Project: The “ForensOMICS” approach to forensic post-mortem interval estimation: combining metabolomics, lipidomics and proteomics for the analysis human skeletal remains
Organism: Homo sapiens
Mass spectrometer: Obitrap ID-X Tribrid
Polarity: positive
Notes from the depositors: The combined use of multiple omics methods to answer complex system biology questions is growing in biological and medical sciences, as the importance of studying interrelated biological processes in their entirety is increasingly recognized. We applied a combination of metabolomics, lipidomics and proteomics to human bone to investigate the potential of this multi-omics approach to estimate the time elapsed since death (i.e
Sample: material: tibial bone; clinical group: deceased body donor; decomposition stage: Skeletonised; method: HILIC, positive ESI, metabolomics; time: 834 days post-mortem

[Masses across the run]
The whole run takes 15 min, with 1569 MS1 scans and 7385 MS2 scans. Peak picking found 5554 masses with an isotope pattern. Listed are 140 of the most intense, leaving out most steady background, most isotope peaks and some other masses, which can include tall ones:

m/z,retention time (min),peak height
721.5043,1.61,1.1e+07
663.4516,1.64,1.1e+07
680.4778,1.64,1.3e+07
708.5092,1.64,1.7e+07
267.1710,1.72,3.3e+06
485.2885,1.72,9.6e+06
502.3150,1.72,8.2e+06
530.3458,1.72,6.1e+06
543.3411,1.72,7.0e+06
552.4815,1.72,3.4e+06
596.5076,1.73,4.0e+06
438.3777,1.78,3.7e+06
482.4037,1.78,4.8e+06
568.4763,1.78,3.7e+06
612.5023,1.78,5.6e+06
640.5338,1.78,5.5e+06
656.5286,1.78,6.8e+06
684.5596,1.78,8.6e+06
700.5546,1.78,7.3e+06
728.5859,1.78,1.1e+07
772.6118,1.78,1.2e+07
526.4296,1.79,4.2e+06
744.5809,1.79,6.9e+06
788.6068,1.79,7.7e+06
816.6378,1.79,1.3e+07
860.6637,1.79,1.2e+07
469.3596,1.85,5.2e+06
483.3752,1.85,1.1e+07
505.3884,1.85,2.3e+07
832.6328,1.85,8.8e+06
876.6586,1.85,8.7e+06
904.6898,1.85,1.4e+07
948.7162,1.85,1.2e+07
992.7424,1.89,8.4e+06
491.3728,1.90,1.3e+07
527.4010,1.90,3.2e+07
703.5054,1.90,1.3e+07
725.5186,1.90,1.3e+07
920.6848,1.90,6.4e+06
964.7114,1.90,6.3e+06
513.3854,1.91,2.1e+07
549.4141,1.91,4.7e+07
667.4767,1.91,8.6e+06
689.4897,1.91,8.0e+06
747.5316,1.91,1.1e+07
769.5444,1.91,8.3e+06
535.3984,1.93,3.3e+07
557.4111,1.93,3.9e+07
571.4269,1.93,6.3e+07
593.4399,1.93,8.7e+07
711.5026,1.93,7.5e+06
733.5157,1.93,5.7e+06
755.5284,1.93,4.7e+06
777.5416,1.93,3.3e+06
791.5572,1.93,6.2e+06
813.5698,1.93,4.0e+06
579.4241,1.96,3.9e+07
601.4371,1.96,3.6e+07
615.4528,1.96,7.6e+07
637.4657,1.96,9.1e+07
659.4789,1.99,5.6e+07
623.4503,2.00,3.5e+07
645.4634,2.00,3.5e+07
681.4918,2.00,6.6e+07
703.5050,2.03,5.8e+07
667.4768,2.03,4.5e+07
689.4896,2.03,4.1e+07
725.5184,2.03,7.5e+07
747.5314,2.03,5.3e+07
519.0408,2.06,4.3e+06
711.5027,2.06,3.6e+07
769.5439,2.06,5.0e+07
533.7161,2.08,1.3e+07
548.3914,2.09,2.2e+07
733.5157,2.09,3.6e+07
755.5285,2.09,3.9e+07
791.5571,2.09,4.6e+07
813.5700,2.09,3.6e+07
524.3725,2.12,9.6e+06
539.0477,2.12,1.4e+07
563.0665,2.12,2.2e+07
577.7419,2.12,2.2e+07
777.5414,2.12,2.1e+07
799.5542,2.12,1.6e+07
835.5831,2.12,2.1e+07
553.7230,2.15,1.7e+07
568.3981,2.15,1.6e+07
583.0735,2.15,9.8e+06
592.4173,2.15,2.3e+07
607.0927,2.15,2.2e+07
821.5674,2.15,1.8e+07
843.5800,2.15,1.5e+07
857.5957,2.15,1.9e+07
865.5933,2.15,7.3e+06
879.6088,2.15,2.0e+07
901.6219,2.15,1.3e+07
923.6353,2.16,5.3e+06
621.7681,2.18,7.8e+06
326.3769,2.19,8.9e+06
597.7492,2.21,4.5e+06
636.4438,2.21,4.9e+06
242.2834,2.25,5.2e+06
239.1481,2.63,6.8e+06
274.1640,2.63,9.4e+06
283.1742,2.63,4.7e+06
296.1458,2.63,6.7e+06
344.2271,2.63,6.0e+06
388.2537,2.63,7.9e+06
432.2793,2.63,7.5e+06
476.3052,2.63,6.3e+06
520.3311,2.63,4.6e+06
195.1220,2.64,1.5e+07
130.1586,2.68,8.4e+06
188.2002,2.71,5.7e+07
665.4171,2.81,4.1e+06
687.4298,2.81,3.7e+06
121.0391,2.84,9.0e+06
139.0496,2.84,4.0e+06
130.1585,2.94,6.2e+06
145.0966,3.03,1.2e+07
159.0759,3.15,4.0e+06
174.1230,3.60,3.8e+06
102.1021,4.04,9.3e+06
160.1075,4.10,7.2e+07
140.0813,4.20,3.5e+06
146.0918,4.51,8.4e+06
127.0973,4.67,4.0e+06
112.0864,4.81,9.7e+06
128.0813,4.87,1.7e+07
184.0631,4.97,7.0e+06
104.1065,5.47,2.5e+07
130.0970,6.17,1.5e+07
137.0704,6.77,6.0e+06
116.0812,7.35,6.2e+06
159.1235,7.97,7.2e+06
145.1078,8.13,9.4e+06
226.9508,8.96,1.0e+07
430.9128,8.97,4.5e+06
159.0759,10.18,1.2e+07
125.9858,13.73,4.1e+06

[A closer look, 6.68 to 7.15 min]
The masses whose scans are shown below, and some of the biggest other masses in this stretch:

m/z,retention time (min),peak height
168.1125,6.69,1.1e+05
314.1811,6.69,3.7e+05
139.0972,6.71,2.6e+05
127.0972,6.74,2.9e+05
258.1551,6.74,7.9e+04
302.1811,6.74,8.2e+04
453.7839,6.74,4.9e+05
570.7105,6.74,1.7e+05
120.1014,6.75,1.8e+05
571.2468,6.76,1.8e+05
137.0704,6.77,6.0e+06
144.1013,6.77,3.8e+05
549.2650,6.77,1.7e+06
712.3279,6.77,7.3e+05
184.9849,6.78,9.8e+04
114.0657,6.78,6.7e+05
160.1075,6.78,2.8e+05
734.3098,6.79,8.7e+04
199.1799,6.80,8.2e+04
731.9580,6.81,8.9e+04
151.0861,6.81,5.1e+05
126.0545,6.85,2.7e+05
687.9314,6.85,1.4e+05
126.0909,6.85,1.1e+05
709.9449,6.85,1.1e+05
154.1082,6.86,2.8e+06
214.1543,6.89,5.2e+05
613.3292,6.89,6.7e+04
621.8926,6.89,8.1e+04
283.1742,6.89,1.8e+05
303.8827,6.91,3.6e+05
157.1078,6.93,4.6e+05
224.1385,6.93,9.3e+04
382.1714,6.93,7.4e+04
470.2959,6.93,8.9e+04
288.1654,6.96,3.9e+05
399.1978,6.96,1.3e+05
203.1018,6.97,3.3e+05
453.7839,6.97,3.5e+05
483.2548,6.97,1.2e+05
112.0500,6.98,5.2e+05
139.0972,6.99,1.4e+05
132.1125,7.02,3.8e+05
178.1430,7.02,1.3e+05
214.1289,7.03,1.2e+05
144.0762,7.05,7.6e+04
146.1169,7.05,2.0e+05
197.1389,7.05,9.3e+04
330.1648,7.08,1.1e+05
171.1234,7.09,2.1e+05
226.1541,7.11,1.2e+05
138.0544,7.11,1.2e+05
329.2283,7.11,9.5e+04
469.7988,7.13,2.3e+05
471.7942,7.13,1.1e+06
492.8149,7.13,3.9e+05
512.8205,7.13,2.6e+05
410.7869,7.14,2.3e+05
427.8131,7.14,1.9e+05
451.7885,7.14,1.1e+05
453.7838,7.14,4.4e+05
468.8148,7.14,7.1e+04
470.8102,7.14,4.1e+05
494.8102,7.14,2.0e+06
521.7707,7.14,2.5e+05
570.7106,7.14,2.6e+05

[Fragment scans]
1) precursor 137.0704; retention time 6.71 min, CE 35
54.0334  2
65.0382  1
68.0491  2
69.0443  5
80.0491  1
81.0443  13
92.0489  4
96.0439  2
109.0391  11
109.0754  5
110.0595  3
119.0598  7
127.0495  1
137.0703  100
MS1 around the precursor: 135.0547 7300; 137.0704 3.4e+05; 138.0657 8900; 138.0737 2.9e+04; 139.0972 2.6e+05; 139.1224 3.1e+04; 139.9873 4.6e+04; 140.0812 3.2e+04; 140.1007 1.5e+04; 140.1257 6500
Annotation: The ion is C7H9N2O+. Confidence 1.00.
Peak assignments: 137.0703 precursor; 119.0598 C7H7N2+ (loss of H2O); 110.0595 C6H8NO+ (loss of HCN); 109.0754 C6H9N2+ (loss of CO); 109.0391 C5H5N2O+ (loss of C2H4); 96.0439 C5H6NO+ (loss of C2H3N); 92.0489 C6H6N+ (loss of CH3NO); 81.0443 C4H5N2+ (loss of C3H4O); 80.0491 C5H6N+ (loss of C2H3NO); 69.0443 C3H5N2+ (loss of C4H4O); 68.0491 C4H6N+ (loss of C3H3NO); 65.0382 C5H5+ (loss of C2H4N2O); 54.0334 C3H4N+ (loss of C4H5NO)

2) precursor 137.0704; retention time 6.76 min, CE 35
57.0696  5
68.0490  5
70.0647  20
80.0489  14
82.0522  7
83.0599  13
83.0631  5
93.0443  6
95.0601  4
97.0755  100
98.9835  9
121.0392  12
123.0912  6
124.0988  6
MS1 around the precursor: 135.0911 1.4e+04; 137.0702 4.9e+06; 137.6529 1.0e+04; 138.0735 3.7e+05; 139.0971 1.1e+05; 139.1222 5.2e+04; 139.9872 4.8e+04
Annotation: The ion is C7H9N2O+. Confidence 0.93.
Peak assignments: 121.0392 C6H5N2O+ (loss of CH4); 95.0601 C5H7N2+ (loss of C2H2O); 93.0443 C5H5N2+ (loss of C2H4O); 83.0599 C4H7N2+ (loss of C3H2O); 80.0489 C5H6N+ (loss of C2H3NO); 70.0647 C4H8N+ (loss of C3HNO); 68.0490 C4H6N+ (loss of C3H3NO)

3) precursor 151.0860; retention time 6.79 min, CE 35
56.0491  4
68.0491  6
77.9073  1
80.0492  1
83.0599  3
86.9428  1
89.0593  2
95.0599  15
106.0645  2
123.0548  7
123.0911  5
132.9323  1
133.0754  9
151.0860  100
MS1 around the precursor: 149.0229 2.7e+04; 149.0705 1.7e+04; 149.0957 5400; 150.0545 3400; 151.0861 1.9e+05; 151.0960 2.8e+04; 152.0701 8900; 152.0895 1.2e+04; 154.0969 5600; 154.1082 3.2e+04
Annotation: The ion is C8H11N2O+. Confidence 1.00.
Peak assignments: 151.0860 precursor; 133.0754 C8H9N2+ (loss of H2O); 123.0911 C7H11N2+ (loss of CO); 123.0548 C6H7N2O+ (loss of C2H4); 106.0645 C7H8N+ (loss of CH3NO); 95.0599 C5H7N2+ (loss of C3H4O); 83.0599 C4H7N2+ (loss of C4H4O); 80.0492 C5H6N+ (loss of C3H5NO); 68.0491 C4H6N+ (loss of C4H5NO); 56.0491 C3H6N+ (loss of C5H5NO)

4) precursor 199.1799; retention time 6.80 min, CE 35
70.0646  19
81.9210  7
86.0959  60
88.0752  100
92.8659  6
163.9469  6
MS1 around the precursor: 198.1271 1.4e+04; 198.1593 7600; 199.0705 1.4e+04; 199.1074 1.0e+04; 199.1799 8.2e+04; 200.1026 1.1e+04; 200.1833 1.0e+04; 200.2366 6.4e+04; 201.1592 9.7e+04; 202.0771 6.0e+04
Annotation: Best ion formula, uncertain: C11H23N2O+. Confidence 0.90.
Structure candidates for C11H22N2O [M+H]+, most likely first: 2-(2-hexyl-4,5-dihydroimidazol-1-yl)ethanol, CCCCCCC1=NCCN1CCO (0.11); none of these (0.89)
Peak assignments: 88.0752 C4H10NO+; 86.0959 C5H12N+; 70.0646 C4H8N+

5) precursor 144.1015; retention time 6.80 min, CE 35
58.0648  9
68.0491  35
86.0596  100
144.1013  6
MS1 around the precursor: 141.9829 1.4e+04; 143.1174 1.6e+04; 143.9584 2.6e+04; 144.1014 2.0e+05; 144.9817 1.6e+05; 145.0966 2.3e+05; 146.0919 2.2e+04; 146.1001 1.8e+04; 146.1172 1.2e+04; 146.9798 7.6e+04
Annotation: The ion is C7H14NO2+. Confidence 1.00.
Peak assignments: 144.1013 precursor; 86.0596 C4H8NO+ (loss of C3H6O); 68.0491 C4H6N+ (loss of C3H8O2); 58.0648 C3H8N+ (loss of C4H6O2)

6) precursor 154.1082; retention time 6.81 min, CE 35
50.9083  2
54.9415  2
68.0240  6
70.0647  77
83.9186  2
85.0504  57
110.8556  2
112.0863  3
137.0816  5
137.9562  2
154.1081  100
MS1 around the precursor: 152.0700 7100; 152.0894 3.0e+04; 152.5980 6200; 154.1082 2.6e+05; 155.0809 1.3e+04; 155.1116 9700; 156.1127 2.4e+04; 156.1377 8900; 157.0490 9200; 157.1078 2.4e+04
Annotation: Likely formula C6H11N5 ([M+H]+, ion C6H12N5+). Confidence 0.99.
Structure candidates for C6H11N5 [M+H]+, most likely first: 6-propyl-1,3,5-triazine-2,4-diamine, CCCc1nc(N)nc(N)n1 (0.06); 6-propan-2-yl-1,3,5-triazine-2,4-diamine, CC(C)c1nc(N)nc(N)n1 (0.05); none of these (0.89)
Peak assignments: 154.1081 precursor; 137.0816 C6H9N4+ (loss of NH3); 70.0647 C4H8N+ (loss of C2H4N4)

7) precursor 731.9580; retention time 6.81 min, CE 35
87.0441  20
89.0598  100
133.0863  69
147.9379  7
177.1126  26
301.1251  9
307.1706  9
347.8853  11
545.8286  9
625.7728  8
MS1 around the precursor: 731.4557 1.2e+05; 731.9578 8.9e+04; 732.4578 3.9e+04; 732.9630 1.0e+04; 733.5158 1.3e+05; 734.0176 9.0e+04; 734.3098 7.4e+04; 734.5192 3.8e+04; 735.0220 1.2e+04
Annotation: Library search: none. Formula: undetermined. The spectrum may be mixed.

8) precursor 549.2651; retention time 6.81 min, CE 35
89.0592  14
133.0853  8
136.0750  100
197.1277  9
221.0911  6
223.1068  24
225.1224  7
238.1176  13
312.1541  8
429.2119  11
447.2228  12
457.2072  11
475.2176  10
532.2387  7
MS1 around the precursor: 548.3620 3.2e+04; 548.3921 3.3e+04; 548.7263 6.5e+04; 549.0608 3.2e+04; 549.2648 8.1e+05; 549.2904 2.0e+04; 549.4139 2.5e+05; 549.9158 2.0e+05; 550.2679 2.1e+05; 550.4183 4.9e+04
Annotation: Likely formula C25H36N6O8 ([M+H]+, ion C25H37N6O8+). Confidence 0.91. Likely class: Polypeptides.
Peak assignments: 532.2387 C25H34N5O8+ (loss of NH3); 457.2072 C23H29N4O6+ (loss of C2H8N2O2); 429.2119 C22H29N4O5+; 312.1541 C14H22N3O5+; 238.1176 C11H16N3O3+; 225.1224 C11H17N2O3+; 223.1068 C11H15N2O3+; 221.0911 C11H13N2O3+; 197.1277 C10H17N2O2+; 136.0750 C8H10NO+; 133.0853 C6H13O3+; 89.0592 C4H9O2+

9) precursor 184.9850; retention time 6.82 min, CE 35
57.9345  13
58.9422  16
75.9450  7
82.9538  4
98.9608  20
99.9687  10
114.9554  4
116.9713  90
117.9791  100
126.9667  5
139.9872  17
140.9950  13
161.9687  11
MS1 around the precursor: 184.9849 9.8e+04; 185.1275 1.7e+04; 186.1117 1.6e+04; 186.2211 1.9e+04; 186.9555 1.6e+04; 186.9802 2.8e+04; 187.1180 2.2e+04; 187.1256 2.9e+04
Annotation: Reads as inorganic or metal-containing ion. Confidence 0.80.

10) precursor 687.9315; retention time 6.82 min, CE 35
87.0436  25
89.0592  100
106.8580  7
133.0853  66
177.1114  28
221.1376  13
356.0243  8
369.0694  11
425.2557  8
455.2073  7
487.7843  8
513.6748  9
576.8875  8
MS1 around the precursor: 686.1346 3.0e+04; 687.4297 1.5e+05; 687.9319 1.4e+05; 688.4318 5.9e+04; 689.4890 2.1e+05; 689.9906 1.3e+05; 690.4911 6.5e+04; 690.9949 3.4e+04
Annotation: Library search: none. Formula: undetermined. The spectrum may be mixed.

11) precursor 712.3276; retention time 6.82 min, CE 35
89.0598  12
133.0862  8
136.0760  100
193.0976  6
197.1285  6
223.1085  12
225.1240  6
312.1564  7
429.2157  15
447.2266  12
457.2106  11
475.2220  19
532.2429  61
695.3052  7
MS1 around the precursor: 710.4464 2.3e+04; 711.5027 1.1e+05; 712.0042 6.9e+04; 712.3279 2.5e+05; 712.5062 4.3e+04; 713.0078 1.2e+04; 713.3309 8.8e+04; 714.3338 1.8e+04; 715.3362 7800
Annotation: Likely formula C34H45N7O10 ([M+H]+, ion C34H46N7O10+). Confidence 0.85.
Structure candidates for C34H45N7O10 [M+H]+, most likely first: CC(C)CC(NC(=O)C1CCC(=O)N1)C(=O)NC(CO)C(=O)NC(Cc1ccc(O)cc1)C(=O)NCC(=O)NC(Cc1ccc(O)cc1)C(N)=O (in silico) (0.11); CCC(C)C(NC(=O)C1CCC(=O)N1)C(=O)NC(CO)C(=O)NC(Cc1ccc(O)cc1)C(=O)NCC(=O)NC(Cc1ccc(O)cc1)C(N)=O (in silico) (0.03); none of these (0.86)
Peak assignments: 475.2220 C28H31N2O5+; 457.2106 C28H29N2O4+; 447.2266 C27H31N2O4+; 223.1085 C14H13N3+•

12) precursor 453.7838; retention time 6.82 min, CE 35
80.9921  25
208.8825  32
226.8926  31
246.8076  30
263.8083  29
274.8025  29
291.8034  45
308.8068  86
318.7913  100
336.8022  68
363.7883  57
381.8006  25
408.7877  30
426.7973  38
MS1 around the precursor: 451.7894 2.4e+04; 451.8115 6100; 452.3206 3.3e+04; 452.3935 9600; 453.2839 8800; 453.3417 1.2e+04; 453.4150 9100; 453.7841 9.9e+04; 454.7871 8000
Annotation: Reads as inorganic or metal-containing ion. Confidence 0.80.

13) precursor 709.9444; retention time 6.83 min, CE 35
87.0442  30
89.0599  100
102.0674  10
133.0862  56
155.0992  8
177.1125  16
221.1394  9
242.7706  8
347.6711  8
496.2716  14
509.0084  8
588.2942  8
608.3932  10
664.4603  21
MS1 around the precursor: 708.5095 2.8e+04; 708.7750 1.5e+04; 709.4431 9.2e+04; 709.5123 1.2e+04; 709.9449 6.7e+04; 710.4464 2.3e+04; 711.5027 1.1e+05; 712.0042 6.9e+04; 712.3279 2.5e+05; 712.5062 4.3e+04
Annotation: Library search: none. Formula: undetermined. The spectrum may be mixed.

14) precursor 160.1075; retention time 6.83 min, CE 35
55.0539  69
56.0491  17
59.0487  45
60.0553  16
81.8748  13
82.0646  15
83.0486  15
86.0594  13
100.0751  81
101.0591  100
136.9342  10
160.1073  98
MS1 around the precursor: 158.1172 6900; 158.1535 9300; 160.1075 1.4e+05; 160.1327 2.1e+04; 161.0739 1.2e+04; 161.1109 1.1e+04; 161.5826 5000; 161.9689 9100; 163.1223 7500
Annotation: Likely formula C6H13N3O2 ([M+H]+, ion C6H14N3O2+). Confidence 0.99.
Structure candidates for C6H13N3O2 [M+H]+, most likely first: delta-guanidinovaleric acid, N=C(N)NCCCCC(=O)O (0.31); none of these (0.69)
Peak assignments: 160.1073 precursor; 101.0591 C5H9O2+ (loss of CH5N3); 100.0751 C5H10NO+ (loss of CH4N2O); 86.0594 C4H8NO+ (loss of C2H6N2O); 83.0486 C5H7O+ (loss of CH7N3O); 82.0646 C5H8N+ (loss of CH6N2O2); 59.0487 C3H7O+; 56.0491 C3H6N+; 55.0539 C4H7+

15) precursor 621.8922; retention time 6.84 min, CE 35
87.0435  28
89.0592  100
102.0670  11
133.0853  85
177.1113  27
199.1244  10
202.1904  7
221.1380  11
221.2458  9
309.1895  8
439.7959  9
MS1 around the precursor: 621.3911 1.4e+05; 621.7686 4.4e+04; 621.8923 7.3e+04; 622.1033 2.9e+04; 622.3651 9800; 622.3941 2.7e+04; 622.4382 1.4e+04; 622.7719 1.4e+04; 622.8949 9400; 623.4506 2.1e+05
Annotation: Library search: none. Formula: undetermined. The spectrum may be mixed.

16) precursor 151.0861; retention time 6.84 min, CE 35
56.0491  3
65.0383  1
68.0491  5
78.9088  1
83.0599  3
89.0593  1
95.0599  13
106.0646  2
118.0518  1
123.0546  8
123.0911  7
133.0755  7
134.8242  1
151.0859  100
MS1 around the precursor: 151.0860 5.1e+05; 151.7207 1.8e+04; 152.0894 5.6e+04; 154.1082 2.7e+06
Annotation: Likely formula C8H10N2O ([M+H]+, ion C8H11N2O+). Confidence 0.84.
Structure candidates for C8H10N2O [M+H]+, most likely first: 7,8-Dihydro-3-methylpyrrolo[1,2-a]pyrimidin-2(6H)-one, Cc1cn2c(nc1=O)CCC2 (0.13); none of these (0.87)
Peak assignments: 151.0859 precursor; 133.0755 C8H9N2+ (loss of H2O); 123.0911 C7H11N2+ (loss of CO); 123.0546 C6H7N2O+ (loss of C2H4); 118.0518 C7H6N2+•; 106.0646 C7H8N+ (loss of CH3NO); 95.0599 C5H7N2+ (loss of C3H4O); 83.0599 C4H7N2+ (loss of C4H4O); 68.0491 C4H6N+ (loss of C4H5NO); 65.0383 C5H5+ (loss of C3H6N2O); 56.0491 C3H6N+ (loss of C5H5NO)

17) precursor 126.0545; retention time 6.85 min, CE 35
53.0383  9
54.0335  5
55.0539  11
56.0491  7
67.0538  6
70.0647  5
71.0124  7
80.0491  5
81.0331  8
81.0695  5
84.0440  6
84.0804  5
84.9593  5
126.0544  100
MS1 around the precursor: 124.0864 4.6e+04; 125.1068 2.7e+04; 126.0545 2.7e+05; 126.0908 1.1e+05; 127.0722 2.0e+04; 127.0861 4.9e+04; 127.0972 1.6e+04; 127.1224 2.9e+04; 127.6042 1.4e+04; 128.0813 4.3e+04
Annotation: Likely formula C6H7NO2 ([M+H]+, ion C6H8NO2+). Confidence 0.96.
Peak assignments: 126.0544 precursor; 84.0440 C4H6NO+ (loss of C2H2O); 81.0331 C5H5O+ (loss of CH3NO); 80.0491 C5H6N+ (loss of CH2O2); 71.0124 C3H3O2+ (loss of C3H5N); 70.0647 C4H8N+ (loss of C2O2); 67.0538 C5H7+ (loss of CHNO2); 56.0491 C3H6N+ (loss of C3H2O2); 55.0539 C4H7+ (loss of C2HNO2); 54.0335 C3H4N+ (loss of C3H4O2); 53.0383 C4H5+ (loss of C2H3NO2)

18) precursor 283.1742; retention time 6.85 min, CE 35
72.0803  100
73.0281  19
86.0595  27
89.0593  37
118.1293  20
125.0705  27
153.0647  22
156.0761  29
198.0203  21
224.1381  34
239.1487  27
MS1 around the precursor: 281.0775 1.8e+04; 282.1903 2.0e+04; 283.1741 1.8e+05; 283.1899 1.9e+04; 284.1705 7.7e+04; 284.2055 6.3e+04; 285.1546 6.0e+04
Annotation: Best ion formula, uncertain: C12H27O7+. This scan alone may not settle the call. Some main peaks are unassigned, so the spectrum may be mixed.

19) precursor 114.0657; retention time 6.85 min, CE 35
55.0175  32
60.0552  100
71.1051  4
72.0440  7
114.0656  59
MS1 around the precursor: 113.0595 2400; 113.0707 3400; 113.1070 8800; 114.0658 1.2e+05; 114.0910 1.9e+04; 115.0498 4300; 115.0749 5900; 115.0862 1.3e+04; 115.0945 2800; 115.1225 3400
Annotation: Likely formula C4H7N3O ([M+H]+, ion C4H8N3O+). Confidence 0.99.
Structure candidates for C4H7N3O [M+H]+, most likely first: N-(diaminomethylidene)prop-2-enamide, C=CC(=O)N=C(N)N (0.25); none of these (0.75)
Peak assignments: 114.0656 precursor; 72.0440 C3H6NO+ (loss of CH2N2); 55.0175 C3H3O+ (loss of CH5N3)

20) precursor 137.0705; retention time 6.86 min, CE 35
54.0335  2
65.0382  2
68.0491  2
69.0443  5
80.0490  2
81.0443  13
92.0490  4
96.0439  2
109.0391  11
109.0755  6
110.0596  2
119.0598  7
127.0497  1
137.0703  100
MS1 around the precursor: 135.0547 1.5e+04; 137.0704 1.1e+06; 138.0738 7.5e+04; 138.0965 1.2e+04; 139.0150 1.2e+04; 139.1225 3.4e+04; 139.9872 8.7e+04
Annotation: The ion is C7H9N2O+. Confidence 1.00.
Peak assignments: 137.0703 precursor; 119.0598 C7H7N2+ (loss of H2O); 110.0596 C6H8NO+ (loss of HCN); 109.0755 C6H9N2+ (loss of CO); 109.0391 C5H5N2O+ (loss of C2H4); 96.0439 C5H6NO+ (loss of C2H3N); 92.0490 C6H6N+ (loss of CH3NO); 81.0443 C4H5N2+ (loss of C3H4O); 80.0490 C5H6N+ (loss of C2H3NO); 69.0443 C3H5N2+ (loss of C4H4O); 68.0491 C4H6N+ (loss of C3H3NO); 65.0382 C5H5+ (loss of C2H4N2O); 54.0335 C3H4N+ (loss of C4H5NO)

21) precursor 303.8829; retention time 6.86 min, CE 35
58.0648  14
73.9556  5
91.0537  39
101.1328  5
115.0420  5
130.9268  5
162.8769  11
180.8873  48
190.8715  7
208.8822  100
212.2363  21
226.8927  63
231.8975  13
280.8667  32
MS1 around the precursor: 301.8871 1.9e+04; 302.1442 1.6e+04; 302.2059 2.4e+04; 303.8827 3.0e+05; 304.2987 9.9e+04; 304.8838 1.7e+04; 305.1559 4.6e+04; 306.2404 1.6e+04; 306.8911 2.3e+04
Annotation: Reads as inorganic or metal-containing ion. This scan alone may not settle the call. Confidence 0.78.

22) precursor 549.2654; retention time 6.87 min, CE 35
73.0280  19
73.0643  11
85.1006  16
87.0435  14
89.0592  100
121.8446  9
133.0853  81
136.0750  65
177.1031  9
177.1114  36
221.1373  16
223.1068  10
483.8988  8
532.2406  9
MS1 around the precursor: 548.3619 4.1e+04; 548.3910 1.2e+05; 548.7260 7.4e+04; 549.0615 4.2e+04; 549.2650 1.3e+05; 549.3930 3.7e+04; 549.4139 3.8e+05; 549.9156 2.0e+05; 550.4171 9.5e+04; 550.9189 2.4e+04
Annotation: Best ion formula, uncertain: C25H37N6O8+. Confidence 0.82. The spectrum may be mixed.
Peak assignments: 223.1068 C11H15N2O3+; 221.1373 C10H21O5+; 177.1114 C8H17O4+; 136.0750 C8H10NO+; 133.0853 C6H13O3+; 89.0592 C4H9O2+; 87.0435 C4H7O2+; 85.1006 C6H13+; 73.0643 C4H9O+; 73.0280 C3H5O2+

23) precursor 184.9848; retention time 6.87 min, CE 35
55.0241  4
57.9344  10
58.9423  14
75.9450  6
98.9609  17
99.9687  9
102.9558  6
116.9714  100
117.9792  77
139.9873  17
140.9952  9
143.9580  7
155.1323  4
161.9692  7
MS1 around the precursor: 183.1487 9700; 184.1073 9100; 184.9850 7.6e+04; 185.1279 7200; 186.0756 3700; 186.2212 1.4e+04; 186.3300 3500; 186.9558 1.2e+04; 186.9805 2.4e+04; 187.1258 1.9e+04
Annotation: Reads as inorganic or metal-containing ion. Confidence 0.80.

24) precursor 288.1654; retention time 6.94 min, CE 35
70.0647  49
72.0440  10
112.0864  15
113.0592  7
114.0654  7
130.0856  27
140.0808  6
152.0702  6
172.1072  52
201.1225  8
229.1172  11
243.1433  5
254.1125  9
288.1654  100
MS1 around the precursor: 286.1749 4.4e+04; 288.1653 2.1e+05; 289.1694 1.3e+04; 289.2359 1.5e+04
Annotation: Likely formula C11H21N5O4 ([M+H]+, ion C11H22N5O4+). Confidence 0.94.
Peak assignments: 288.1654 precursor; 243.1433 C10H19N4O3+ (loss of CH3NO); 229.1172 C10H17N2O4+ (loss of CH5N3); 201.1225 C9H17N2O3+ (loss of C2H5N3O); 172.1072 C7H14N3O2+; 152.0702 C8H10NO2+; 140.0808 C6H10N3O+; 130.0856 C6H12NO2+; 114.0654 C4H8N3O+; 113.0592 C6H9O2+; 112.0864 C5H10N3+; 72.0440 C3H6NO+; 70.0647 C4H8N+

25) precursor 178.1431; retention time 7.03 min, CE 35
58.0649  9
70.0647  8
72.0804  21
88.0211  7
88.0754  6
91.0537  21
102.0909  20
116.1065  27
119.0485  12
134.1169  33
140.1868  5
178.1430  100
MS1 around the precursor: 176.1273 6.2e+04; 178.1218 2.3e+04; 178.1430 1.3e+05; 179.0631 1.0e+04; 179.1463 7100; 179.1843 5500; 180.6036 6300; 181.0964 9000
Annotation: The ion is C8H20NO3+. Confidence 1.00.
Peak assignments: 178.1430 precursor; 134.1169 C6H16NO2+ (loss of C2H4O); 116.1065 C6H14NO+ (loss of C2H6O2); 102.0909 C5H12NO+ (loss of C3H8O2); 91.0537 C7H7+; 88.0754 C4H10NO+ (loss of C4H10O2); 72.0804 C4H10N+; 70.0647 C4H8N+; 58.0649 C3H8N+

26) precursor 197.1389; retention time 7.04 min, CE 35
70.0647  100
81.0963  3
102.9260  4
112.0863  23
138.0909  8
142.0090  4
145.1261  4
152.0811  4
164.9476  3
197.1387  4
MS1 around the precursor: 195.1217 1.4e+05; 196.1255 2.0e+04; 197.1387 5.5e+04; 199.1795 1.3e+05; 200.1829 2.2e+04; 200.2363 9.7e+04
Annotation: The ion is C9H17N4O+. Confidence 0.99.
Peak assignments: 197.1387 precursor; 138.0909 C8H12NO+ (loss of CH5N3); 112.0863 C5H10N3+ (loss of C4H7NO); 70.0647 C4H8N+

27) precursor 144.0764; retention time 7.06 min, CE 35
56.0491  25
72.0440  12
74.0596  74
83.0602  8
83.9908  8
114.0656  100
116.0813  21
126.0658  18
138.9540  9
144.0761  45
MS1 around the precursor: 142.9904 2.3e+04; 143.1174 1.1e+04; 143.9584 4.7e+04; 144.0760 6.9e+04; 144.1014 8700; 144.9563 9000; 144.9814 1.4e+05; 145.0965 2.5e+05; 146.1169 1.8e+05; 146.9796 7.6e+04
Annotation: Likely formula C5H9N3O2 ([M+H]+, ion C5H10N3O2+). Confidence 0.88.
Peak assignments: 144.0761 precursor; 126.0658 C5H8N3O+ (loss of H2O); 116.0813 C4H10N3O+ (loss of CO); 114.0656 C4H8N3O+ (loss of CH2O); 83.0602 C4H7N2+ (loss of CH3NO2); 74.0596 C3H8NO+ (loss of C2H2N2O); 72.0440 C3H6NO+ (loss of C2H4N2O); 56.0491 C3H6N+ (loss of C2H4N2O2)

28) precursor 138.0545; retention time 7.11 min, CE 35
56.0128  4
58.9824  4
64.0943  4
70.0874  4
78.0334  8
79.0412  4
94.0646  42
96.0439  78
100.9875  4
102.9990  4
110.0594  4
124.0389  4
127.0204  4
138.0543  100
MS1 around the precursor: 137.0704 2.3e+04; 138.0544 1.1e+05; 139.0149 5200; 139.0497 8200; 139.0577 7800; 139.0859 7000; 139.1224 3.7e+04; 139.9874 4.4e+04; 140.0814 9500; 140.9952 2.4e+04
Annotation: Homarine, C7H7NO2, [M+H]+, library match (level 2). SMILES C[n+]1ccccc1C(=O)[O-].
Peak assignments: 138.0543 precursor; 124.0389 C6H6NO2+ (loss of CH2); 110.0594 C6H8NO+ (loss of CO); 96.0439 C5H6NO+ (loss of C2H2O); 94.0646 C6H8N+ (loss of CO2); 78.0334 C5H4N+ (loss of C2H4O2)

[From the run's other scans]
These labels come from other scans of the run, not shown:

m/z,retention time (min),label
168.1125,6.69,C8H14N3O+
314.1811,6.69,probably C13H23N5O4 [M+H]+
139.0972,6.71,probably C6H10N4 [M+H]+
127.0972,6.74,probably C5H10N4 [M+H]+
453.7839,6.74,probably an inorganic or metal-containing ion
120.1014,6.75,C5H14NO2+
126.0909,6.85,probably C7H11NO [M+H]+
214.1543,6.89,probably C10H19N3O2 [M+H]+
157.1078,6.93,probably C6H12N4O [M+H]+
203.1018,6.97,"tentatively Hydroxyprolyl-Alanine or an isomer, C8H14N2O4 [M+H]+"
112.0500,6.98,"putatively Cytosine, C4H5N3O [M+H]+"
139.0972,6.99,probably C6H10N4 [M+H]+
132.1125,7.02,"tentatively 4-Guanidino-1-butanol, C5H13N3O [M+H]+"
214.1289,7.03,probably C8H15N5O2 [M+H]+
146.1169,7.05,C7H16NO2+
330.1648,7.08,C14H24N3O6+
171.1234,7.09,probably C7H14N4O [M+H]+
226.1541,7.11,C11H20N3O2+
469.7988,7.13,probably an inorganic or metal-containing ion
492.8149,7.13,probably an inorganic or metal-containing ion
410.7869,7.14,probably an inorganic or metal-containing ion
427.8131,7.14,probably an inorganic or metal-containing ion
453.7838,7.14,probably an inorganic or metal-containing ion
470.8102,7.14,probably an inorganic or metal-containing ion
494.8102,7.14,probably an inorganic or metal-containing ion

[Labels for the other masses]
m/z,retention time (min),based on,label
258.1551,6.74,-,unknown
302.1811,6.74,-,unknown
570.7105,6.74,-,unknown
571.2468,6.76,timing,probably [M+Na]+ of the molecule that gives 549.2650 (C25H36N6O8)
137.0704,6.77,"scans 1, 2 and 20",C7H9N2O+
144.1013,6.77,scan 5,C7H14NO2+
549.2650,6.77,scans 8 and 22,probably C25H36N6O8 [M+H]+
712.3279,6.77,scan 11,probably C34H45N7O10 [M+H]+
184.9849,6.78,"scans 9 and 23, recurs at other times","probably an inorganic or metal-containing ion (perhaps background, or a peak's tail)"
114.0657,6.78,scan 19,probably C4H7N3O [M+H]+
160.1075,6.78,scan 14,probably C6H13N3O2 [M+H]+
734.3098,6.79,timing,probably [M+Na]+ of the molecule that gives 712.3279 (C34H45N7O10)
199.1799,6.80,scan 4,tentatively C11H23N2O+
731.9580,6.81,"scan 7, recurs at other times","unknown (perhaps background, or a peak's tail)"
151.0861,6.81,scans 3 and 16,probably C8H10N2O [M+H]+
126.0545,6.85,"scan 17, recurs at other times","probably C6H7NO2 [M+H]+ (perhaps background, or a peak's tail)"
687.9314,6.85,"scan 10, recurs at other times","unknown (perhaps background, or a peak's tail)"
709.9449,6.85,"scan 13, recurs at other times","unknown (perhaps background, or a peak's tail)"
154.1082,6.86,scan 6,probably C6H11N5 [M+H]+
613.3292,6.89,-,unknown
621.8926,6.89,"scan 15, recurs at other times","unknown (perhaps background, or a peak's tail)"
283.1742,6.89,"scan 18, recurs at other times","tentatively C12H27O7+ (the spectrum may be mixed) (perhaps background, or a peak's tail)"
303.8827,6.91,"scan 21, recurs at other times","probably an inorganic or metal-containing ion (perhaps background, or a peak's tail)"
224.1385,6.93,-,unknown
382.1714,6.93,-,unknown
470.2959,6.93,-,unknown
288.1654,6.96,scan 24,probably C11H21N5O4 [M+H]+
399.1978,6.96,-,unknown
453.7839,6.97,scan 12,probably an inorganic or metal-containing ion
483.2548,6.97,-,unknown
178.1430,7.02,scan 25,C8H20NO3+
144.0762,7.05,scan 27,probably C5H9N3O2 [M+H]+
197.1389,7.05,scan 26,C9H17N4O+
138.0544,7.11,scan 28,"putatively Homarine, C7H7NO2 [M+H]+"
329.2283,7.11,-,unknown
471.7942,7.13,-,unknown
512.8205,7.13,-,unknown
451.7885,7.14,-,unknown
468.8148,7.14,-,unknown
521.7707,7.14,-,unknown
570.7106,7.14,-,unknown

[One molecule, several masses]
- At 6.77 min, 2 masses probably come from one molecule, C25H36N6O8: 549.2650 [M+H]+ and 571.2468 [M+Na]+.
- At 6.77 min, 2 masses probably come from one molecule, C34H45N7O10: 712.3279 [M+H]+ and 734.3098 [M+Na]+.